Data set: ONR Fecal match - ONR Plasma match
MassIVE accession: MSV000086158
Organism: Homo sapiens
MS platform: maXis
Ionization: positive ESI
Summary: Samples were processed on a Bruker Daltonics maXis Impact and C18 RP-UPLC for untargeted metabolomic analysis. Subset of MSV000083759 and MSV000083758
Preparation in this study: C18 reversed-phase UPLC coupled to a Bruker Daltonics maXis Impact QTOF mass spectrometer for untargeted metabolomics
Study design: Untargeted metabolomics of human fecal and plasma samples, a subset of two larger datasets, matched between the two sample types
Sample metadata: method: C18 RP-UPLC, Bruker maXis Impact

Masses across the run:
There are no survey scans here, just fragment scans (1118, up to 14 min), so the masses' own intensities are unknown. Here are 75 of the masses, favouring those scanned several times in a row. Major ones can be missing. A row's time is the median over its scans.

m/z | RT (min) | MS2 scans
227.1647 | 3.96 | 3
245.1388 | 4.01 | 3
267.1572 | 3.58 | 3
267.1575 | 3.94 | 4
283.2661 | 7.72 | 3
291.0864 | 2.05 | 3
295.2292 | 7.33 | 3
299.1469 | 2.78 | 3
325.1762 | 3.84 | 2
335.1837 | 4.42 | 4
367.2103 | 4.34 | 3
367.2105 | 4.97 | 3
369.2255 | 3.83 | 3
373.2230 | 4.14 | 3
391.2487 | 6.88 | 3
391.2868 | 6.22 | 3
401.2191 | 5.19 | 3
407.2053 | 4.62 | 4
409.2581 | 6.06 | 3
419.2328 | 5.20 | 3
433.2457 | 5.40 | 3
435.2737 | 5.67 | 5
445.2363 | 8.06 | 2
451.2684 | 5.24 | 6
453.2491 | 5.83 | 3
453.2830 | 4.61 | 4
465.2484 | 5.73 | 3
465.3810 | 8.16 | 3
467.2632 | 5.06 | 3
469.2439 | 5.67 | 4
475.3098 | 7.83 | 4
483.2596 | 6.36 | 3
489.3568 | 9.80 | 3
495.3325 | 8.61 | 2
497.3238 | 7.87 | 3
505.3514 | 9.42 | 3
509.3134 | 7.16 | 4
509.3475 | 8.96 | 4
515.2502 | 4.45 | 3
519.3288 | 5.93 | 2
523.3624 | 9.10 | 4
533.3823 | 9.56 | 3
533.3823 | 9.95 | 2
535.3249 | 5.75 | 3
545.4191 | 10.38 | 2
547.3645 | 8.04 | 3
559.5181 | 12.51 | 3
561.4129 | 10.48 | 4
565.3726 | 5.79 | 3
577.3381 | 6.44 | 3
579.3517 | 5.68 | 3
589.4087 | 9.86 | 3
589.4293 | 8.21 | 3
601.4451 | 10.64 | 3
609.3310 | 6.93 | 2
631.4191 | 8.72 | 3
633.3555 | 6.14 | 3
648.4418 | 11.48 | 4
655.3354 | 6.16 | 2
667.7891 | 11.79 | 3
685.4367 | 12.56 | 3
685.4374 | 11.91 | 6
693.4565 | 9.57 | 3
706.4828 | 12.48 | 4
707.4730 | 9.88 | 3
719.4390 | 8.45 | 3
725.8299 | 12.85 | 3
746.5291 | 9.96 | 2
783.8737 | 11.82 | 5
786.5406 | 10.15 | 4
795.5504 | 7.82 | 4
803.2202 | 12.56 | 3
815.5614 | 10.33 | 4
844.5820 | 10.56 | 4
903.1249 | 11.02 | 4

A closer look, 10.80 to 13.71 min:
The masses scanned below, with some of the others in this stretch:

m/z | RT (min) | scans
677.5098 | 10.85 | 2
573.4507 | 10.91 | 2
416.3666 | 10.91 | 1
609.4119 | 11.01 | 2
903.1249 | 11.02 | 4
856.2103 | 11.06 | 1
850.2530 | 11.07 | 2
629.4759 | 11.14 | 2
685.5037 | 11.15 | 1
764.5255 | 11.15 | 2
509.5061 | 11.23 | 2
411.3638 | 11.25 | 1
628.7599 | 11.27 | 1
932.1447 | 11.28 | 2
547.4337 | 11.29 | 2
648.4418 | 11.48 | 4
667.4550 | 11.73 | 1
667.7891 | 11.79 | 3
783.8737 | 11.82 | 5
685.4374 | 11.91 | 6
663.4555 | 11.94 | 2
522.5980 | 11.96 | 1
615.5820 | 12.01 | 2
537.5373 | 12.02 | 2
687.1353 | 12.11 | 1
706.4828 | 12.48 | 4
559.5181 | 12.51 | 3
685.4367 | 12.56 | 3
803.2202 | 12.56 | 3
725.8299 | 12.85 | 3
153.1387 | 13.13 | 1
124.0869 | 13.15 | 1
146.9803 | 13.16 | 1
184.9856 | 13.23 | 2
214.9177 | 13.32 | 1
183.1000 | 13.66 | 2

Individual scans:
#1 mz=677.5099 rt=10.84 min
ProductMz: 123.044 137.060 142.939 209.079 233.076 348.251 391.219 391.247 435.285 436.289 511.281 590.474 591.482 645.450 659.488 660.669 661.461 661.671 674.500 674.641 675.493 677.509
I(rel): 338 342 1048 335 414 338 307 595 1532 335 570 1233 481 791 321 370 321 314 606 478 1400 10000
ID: The ion is C37H70N2NaO7+. A better scan would help confirm this.

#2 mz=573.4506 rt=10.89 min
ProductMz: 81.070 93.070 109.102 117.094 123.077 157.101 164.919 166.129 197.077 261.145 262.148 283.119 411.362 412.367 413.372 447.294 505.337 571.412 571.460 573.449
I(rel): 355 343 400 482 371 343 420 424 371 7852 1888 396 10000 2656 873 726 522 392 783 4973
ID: Ranked ion formulas (unconfirmed): C31H61N2O7+ 0.22. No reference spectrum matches.

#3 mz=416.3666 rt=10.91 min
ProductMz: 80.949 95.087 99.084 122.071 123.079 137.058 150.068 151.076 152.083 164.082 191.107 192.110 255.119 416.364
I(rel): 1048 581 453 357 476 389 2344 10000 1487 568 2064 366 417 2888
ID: Ranked ion formulas (unconfirmed): C26H46N3O+ 0.66. If right, neutral C26H45N3O, [M+H]+. Assuming C26H46N3O+: fragment formulas: 164.082 C8H10N3O+, 152.083 C7H10N3O+, 150.068 C7H8N3O+, 95.087 C7H11+. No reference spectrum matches.

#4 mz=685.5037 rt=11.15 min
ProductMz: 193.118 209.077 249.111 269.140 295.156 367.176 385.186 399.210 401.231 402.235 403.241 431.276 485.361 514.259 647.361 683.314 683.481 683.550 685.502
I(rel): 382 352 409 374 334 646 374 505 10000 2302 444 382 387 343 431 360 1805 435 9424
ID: Best ion formula, uncertain: C40H70NaO7+. Confidence 0.64.
Peaks:
  685.502 = C40H70NaO7+ (precursor)
  401.231 = C22H34NaO5+

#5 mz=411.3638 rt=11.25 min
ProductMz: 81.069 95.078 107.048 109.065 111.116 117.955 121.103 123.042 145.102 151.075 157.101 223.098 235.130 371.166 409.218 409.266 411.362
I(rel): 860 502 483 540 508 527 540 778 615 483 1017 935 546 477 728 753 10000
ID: Best ion formula, uncertain: C29H47O+. The call may need more than this one scan.

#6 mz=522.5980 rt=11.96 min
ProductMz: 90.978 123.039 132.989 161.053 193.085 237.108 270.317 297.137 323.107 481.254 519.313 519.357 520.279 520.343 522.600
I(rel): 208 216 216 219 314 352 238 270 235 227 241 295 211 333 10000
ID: Best ion formula, uncertain: C36H76N+. A better scan would help confirm this.

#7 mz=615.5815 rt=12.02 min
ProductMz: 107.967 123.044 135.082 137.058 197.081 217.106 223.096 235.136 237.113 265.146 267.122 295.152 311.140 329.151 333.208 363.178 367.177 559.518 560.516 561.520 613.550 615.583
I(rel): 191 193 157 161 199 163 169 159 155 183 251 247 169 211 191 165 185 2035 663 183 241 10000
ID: Best ion formula, uncertain: C38H76N2NaO2+. This ion alone may not settle the call. Confidence 0.60.
Peaks:
  615.583 = C38H76N2NaO2+ (precursor)
  559.518 = C34H68N2NaO2+
  137.058 = C6H10NaO2+
  135.082 = C9H11O+
  123.044 = C7H7O2+

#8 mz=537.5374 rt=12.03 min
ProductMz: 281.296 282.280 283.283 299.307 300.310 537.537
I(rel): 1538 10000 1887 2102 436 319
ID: [M+H]+ of C34H68N2O2; a weak lead is N-[2-(hexadecanoylamino)ethyl]hexadecanamide, CCCCCCCCCCCCCCCC(=O)NCCNC(=O)CCCCCCCCCCCCCCC or something close to it. Confidence 0.68. Likely class: Fatty Acyls.
Peaks:
  537.537 = C34H69N2O2+ (precursor)
  299.307 = C18H39N2O+
  282.280 = C18H36NO+
  281.296 = C18H37N2+

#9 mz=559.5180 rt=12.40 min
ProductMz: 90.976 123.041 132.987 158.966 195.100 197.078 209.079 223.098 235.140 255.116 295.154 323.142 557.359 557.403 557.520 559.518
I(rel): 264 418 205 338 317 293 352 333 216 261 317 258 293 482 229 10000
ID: Likely inorganic or metal-containing ion. A better scan would help confirm this. Confidence 0.75.

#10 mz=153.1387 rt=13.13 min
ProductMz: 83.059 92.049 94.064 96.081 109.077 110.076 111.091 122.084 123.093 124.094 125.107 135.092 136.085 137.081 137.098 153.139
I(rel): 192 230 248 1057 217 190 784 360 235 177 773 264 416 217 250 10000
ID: The ion is C9H17N2+. A better scan would help confirm this.

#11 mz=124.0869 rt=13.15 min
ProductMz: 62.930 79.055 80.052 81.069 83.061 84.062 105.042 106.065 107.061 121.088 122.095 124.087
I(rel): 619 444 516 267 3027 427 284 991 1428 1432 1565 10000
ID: The ion is C6H10N3+.

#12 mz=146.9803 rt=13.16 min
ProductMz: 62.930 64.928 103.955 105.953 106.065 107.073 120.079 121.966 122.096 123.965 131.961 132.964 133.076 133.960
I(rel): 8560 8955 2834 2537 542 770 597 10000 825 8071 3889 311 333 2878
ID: Likely inorganic or metal-containing ion. Confidence 0.80.

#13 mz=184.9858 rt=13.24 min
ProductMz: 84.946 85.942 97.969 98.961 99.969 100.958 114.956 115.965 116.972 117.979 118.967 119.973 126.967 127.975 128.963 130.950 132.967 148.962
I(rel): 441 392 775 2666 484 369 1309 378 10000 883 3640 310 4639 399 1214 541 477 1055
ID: Likely inorganic or metal-containing ion. Confidence 0.80.

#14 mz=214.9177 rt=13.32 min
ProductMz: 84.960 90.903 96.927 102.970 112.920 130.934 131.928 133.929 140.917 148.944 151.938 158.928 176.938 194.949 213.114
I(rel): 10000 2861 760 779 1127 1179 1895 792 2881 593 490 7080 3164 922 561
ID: Likely inorganic or metal-containing ion. Confidence 0.80.

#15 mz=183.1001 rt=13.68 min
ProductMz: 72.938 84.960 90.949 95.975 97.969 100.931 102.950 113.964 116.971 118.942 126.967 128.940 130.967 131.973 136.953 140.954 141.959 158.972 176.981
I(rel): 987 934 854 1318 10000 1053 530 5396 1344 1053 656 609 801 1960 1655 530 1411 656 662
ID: Likely inorganic or metal-containing ion. Confidence 0.80.

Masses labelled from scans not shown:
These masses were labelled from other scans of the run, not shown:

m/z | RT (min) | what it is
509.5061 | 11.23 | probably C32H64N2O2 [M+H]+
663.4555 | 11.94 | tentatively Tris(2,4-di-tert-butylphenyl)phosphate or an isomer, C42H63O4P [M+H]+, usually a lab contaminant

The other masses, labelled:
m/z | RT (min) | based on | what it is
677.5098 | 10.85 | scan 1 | probably C37H70N2NaO7+
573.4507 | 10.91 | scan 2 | no label
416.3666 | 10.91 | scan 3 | no label
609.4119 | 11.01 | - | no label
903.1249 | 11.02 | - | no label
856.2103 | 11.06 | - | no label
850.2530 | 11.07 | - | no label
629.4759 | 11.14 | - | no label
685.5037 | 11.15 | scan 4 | tentatively C40H70NaO7+
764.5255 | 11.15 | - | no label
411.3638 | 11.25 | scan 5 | tentatively C29H47O+
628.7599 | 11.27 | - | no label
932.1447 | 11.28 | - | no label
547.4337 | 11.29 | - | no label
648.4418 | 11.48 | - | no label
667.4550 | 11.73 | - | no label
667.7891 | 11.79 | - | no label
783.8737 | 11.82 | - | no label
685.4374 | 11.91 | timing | probably [M+Na]+ of the molecule that gives 663.4555 (tentatively Tris(2,4-di-tert-butylphenyl)phosphate or an isomer), usually a lab contaminant
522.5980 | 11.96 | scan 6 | tentatively C36H76N+
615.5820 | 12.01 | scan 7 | tentatively C38H76N2NaO2+
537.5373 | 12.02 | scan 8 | tentatively N-[2-(hexadecanoylamino)ethyl]hexadecanamide or an isomer, C34H68N2O2 [M+H]+, usually a lab contaminant
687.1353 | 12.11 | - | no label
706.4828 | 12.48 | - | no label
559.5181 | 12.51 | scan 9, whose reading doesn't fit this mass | no label
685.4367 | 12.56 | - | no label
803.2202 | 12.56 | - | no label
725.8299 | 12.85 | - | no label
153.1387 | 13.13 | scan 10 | probably C9H17N2+
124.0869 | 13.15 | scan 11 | probably C6H10N3+
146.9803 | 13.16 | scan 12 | probably an inorganic or metal-containing ion
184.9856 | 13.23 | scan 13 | probably an inorganic or metal-containing ion
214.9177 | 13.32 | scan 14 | probably an inorganic or metal-containing ion
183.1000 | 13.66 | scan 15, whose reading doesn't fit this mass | no label

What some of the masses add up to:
- At 11.94 min, 2 masses probably come from one molecule, tentatively Tris(2,4-di-tert-butylphenyl)phosphate or an isomer (C42H63O4P), usually a lab contaminant: 663.4555 [M+H]+ and 685.4374 [M+Na]+.